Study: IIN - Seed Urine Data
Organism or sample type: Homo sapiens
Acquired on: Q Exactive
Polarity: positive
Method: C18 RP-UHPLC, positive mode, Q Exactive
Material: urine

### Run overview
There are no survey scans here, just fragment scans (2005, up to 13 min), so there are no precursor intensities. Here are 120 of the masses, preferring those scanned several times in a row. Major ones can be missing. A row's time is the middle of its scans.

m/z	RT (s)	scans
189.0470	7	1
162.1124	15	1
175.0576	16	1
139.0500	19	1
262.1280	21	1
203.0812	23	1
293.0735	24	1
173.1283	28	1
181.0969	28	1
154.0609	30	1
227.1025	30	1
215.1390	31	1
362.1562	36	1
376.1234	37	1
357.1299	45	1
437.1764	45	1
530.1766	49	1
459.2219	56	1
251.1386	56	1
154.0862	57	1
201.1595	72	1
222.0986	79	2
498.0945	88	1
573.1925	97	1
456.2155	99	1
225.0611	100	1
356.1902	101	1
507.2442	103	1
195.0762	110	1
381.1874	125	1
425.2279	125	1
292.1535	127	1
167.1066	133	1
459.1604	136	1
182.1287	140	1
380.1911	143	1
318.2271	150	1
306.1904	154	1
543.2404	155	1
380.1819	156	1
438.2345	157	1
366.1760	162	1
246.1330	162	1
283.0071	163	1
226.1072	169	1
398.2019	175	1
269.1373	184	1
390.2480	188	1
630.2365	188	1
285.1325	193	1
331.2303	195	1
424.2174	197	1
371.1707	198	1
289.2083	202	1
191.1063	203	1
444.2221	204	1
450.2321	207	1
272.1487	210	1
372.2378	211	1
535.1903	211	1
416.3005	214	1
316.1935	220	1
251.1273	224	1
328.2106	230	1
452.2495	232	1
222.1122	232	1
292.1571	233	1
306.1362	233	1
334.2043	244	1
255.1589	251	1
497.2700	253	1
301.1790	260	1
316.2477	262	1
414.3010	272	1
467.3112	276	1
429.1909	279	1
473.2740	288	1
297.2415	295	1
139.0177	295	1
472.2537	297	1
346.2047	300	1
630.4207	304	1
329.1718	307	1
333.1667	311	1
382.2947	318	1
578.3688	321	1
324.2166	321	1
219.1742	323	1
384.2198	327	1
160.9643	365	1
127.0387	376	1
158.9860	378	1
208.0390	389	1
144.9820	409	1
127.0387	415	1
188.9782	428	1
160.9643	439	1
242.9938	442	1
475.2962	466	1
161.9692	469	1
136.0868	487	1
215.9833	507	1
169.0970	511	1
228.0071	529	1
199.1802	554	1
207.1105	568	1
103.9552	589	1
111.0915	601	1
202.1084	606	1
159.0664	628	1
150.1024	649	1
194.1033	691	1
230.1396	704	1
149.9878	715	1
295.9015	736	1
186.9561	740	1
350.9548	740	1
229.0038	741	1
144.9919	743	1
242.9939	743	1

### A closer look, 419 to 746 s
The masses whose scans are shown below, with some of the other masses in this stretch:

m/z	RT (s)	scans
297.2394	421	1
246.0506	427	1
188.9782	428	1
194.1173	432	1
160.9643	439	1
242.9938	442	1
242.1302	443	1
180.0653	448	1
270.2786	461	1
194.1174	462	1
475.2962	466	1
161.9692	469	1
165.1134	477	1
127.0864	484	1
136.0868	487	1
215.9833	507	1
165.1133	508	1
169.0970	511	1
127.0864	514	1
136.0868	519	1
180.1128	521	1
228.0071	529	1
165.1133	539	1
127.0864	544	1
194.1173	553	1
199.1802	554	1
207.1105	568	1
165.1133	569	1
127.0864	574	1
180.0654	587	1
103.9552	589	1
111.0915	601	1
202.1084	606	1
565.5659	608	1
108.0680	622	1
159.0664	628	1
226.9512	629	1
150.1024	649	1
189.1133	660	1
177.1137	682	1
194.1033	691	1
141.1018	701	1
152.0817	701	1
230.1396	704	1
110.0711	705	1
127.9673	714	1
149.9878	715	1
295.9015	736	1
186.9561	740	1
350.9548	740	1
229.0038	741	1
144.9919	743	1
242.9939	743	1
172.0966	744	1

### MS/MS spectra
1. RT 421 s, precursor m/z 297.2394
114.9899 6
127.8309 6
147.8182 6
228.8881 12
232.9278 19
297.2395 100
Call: Likely inorganic or metal-containing ion. This scan alone may not settle the call. (p = 0.78)

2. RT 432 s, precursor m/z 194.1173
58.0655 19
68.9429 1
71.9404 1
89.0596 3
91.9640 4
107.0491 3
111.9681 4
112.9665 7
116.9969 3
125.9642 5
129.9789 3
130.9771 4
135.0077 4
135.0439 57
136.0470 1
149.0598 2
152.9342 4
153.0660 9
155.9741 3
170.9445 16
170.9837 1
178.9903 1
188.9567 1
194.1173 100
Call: The ion is C11H16NO2+. (p = 0.96).
Fragment ions: 194.1173 = precursor; 149.0598 = C9H9O2+; 135.0439 = C8H7O2+; 107.0491 = C7H7O+; 58.0655 = C3H8N+

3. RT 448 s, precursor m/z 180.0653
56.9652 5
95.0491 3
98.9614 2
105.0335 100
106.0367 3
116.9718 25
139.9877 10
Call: The ion is C9H10NO3+. (p = 1.00). Likely class: Benzene and substituted derivatives.
Fragment ions: 105.0335 = C7H5O+

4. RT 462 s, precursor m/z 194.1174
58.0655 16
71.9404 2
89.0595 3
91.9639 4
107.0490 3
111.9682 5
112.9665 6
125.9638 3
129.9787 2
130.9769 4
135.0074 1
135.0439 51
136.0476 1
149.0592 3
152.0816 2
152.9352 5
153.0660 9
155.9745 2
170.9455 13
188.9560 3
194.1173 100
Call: The ion is C11H16NO2+. (p = 0.96).
Fragment ions: 194.1173 = precursor; 149.0592 = C9H9O2+; 135.0439 = C8H7O2+; 107.0490 = C7H7O+; 58.0655 = C3H8N+

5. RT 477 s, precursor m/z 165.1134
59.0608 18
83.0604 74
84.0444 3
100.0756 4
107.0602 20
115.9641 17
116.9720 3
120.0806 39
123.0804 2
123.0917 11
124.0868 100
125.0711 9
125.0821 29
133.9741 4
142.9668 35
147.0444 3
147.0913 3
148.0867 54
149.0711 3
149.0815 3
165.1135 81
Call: The ion is C8H13N4+. (p = 1.00).
Fragment ions: 165.1135 = precursor; 148.0867 = C8H10N3+; 125.0821 = C5H9N4+; 124.0868 = C6H10N3+; 123.0917 = C7H11N2+; 107.0602 = C6H7N2+; 83.0604 = C4H7N2+; 59.0608 = C2H7N2+

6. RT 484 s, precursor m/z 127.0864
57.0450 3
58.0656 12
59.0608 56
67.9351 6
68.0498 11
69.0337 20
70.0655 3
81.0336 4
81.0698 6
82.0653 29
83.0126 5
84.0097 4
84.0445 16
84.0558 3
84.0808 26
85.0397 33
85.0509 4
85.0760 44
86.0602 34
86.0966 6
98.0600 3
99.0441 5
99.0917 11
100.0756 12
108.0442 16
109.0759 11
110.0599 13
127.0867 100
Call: The ion is C6H11N2O+. (p = 0.99).
Fragment ions: 127.0867 = precursor; 110.0599 = C6H8NO+; 109.0759 = C6H9N2+; 100.0756 = C5H10NO+; 99.0917 = C5H11N2+; 98.0600 = C5H8NO+; 86.0602 = C4H8NO+; 85.0760 = C4H9N2+; 85.0397 = C3H5N2O+; 84.0808 = C5H10N+; 84.0445 = C4H6NO+; 82.0653 = C5H8N+; 81.0336 = C5H5O+; 70.0655 = C4H8N+; 69.0337 = C4H5O+; 68.0498 = C4H6N+; 59.0608 = C2H7N2+; 58.0656 = C3H8N+; 57.0450 = C2H5N2+

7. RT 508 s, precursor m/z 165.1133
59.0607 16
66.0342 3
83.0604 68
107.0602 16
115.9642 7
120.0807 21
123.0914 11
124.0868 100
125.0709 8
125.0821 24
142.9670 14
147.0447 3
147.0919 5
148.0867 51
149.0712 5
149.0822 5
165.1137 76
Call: The ion is C8H13N4+. (p = 1.00).
Fragment ions: 165.1137 = precursor; 149.0822 = C7H9N4+; 148.0867 = C8H10N3+; 125.0821 = C5H9N4+; 124.0868 = C6H10N3+; 123.0914 = C7H11N2+; 107.0602 = C6H7N2+; 83.0604 = C4H7N2+; 59.0607 = C2H7N2+

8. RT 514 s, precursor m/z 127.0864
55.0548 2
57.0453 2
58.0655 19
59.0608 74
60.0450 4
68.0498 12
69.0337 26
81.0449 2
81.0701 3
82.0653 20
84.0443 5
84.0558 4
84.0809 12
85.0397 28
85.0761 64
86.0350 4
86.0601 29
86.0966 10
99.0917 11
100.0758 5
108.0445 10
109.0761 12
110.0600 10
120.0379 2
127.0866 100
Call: The ion is C6H11N2O+. (p = 0.99).
Fragment ions: 127.0866 = precursor; 110.0600 = C6H8NO+; 109.0761 = C6H9N2+; 100.0758 = C5H10NO+; 99.0917 = C5H11N2+; 86.0601 = C4H8NO+; 85.0761 = C4H9N2+; 85.0397 = C3H5N2O+; 84.0809 = C5H10N+; 84.0443 = C4H6NO+; 82.0653 = C5H8N+; 69.0337 = C4H5O+; 68.0498 = C4H6N+; 60.0450 = C2H6NO+; 59.0608 = C2H7N2+; 58.0655 = C3H8N+

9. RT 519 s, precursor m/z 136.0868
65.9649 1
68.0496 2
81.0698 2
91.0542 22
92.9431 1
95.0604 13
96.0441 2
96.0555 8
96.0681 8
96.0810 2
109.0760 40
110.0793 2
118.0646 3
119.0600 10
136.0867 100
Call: The ion is C7H10N3+. (p = 1.00).
Fragment ions: 136.0867 = precursor; 119.0600 = C7H7N2+; 109.0760 = C6H9N2+; 96.0810 = C6H10N+; 96.0555 = C4H6N3+; 95.0604 = C5H7N2+; 81.0698 = C6H9+; 68.0496 = C4H6N+

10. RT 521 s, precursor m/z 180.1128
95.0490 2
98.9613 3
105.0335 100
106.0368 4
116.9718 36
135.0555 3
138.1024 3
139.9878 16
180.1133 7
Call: Ion C9H14N3O+, likely [M+H]+ of C9H13N3O; structure open. (p = 0.84).
Fragment ions: 180.1133 = precursor; 105.0335 = C7H5O+

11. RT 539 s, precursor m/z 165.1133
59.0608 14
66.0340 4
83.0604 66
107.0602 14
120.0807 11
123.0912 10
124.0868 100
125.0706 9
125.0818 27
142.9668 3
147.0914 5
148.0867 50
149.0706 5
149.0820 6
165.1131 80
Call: The ion is C8H13N4+. (p = 1.00).
Fragment ions: 165.1131 = precursor; 149.0820 = C7H9N4+; 148.0867 = C8H10N3+; 125.0818 = C5H9N4+; 124.0868 = C6H10N3+; 123.0912 = C7H11N2+; 107.0602 = C6H7N2+; 83.0604 = C4H7N2+; 59.0608 = C2H7N2+

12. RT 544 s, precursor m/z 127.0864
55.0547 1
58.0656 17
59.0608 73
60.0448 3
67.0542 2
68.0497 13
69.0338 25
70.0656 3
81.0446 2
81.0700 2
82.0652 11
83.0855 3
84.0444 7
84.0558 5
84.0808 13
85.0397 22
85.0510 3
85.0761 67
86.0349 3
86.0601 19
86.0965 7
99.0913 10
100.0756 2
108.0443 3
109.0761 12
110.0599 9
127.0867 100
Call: The ion is C6H11N2O+. (p = 1.00).
Fragment ions: 127.0867 = precursor; 110.0599 = C6H8NO+; 109.0761 = C6H9N2+; 99.0913 = C5H11N2+; 86.0601 = C4H8NO+; 85.0761 = C4H9N2+; 85.0397 = C3H5N2O+; 84.0808 = C5H10N+; 84.0444 = C4H6NO+; 82.0652 = C5H8N+; 69.0338 = C4H5O+; 68.0497 = C4H6N+; 59.0608 = C2H7N2+; 58.0656 = C3H8N+

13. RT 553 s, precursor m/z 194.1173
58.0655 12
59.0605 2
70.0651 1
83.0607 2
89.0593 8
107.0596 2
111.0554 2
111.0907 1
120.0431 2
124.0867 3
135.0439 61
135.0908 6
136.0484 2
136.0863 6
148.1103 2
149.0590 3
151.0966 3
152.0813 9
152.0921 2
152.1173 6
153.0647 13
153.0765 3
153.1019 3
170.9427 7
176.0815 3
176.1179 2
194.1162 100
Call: Ion C11H16NO2+, likely [M+H]+ of C11H15NO2; structure open. (p = 0.96).
Fragment ions: 194.1162 = precursor; 149.0590 = C9H9O2+; 135.0439 = C8H7O2+; 58.0655 = C3H8N+

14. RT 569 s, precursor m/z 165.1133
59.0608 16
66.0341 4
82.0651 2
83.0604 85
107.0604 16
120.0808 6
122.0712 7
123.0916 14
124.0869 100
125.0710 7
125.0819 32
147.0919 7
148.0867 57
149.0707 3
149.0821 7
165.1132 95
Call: The ion is C8H13N4+. (p = 1.00).
Fragment ions: 165.1132 = precursor; 149.0821 = C7H9N4+; 148.0867 = C8H10N3+; 125.0819 = C5H9N4+; 124.0869 = C6H10N3+; 123.0916 = C7H11N2+; 122.0712 = C6H8N3+; 107.0604 = C6H7N2+; 83.0604 = C4H7N2+; 59.0608 = C2H7N2+

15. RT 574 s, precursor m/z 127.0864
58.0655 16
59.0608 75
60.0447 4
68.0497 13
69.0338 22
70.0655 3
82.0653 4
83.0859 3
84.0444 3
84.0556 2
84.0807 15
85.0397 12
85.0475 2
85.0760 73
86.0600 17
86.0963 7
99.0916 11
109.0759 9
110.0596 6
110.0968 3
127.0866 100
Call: The ion is C6H11N2O+. (p = 1.00).
Fragment ions: 127.0866 = precursor; 110.0596 = C6H8NO+; 109.0759 = C6H9N2+; 99.0916 = C5H11N2+; 86.0600 = C4H8NO+; 85.0760 = C4H9N2+; 85.0397 = C3H5N2O+; 84.0807 = C5H10N+; 82.0653 = C5H8N+; 69.0338 = C4H5O+; 68.0497 = C4H6N+; 60.0447 = C2H6NO+; 59.0608 = C2H7N2+; 58.0655 = C3H8N+

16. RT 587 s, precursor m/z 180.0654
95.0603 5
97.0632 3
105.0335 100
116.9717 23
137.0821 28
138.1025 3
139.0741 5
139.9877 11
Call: The ion is C9H10NO3+. (p = 1.00). Likely class: Benzene and substituted derivatives.
Fragment ions: 105.0335 = C7H5O+

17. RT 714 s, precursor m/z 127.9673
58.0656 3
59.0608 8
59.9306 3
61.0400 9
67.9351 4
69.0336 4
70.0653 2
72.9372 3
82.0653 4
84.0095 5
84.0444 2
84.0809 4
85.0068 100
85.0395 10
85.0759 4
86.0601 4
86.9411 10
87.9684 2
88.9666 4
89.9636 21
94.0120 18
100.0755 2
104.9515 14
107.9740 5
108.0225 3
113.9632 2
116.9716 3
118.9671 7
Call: Unknown.

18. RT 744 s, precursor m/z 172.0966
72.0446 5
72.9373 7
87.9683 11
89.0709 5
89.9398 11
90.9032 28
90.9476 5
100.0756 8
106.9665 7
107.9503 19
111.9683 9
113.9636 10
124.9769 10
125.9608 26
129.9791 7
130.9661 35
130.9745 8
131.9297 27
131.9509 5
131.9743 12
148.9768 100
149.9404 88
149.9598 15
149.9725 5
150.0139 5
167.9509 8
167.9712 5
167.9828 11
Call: Ion formula probably C8H14NO3+. Much of the strong signal is not assigned to this ion.

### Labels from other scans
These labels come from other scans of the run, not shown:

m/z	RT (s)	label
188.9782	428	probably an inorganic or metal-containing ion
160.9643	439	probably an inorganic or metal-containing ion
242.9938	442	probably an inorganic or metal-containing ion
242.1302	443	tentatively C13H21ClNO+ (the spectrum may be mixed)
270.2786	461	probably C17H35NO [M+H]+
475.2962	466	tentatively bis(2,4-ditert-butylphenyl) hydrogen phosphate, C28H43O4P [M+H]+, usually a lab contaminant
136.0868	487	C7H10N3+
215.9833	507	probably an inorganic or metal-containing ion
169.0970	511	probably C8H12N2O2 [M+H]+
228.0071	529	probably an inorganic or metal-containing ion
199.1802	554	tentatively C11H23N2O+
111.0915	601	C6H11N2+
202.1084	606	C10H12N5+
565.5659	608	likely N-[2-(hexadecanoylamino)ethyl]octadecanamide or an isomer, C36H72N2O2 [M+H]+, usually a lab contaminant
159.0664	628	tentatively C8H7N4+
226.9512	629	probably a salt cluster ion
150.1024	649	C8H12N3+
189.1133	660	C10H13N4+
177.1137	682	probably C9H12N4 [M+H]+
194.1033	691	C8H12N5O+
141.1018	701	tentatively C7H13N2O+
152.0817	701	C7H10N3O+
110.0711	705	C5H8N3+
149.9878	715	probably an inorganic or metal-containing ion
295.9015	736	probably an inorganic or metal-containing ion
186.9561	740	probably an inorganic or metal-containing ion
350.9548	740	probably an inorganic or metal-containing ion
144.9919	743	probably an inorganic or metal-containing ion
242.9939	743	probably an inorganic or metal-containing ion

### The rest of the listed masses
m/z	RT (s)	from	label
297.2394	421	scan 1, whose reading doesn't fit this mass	unknown
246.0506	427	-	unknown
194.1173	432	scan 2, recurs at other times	C11H16NO2+ (perhaps background, or a peak's tail)
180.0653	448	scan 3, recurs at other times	C9H10NO3+ (perhaps background, or a peak's tail)
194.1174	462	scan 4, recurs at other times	C11H16NO2+ (perhaps background, or a peak's tail)
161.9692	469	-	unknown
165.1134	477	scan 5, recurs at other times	C8H13N4+ (perhaps background, or a peak's tail)
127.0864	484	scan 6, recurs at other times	C6H11N2O+ (perhaps background, or a peak's tail)
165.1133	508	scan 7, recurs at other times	C8H13N4+ (perhaps background, or a peak's tail)
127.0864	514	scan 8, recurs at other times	C6H11N2O+ (perhaps background, or a peak's tail)
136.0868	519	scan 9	C7H10N3+
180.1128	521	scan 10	probably C9H13N3O [M+H]+
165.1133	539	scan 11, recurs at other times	C8H13N4+ (perhaps background, or a peak's tail)
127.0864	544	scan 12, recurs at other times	C6H11N2O+ (perhaps background, or a peak's tail)
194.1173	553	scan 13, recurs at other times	probably C11H15NO2 [M+H]+ (perhaps background, or a peak's tail)
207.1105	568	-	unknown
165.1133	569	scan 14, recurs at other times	C8H13N4+ (perhaps background, or a peak's tail)
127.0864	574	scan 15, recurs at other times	C6H11N2O+ (perhaps background, or a peak's tail)
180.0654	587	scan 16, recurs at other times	C9H10NO3+ (perhaps background, or a peak's tail)
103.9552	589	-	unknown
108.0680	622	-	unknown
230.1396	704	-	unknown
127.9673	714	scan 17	unknown
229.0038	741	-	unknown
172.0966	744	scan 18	tentatively C8H14NO3+ (the spectrum may be mixed)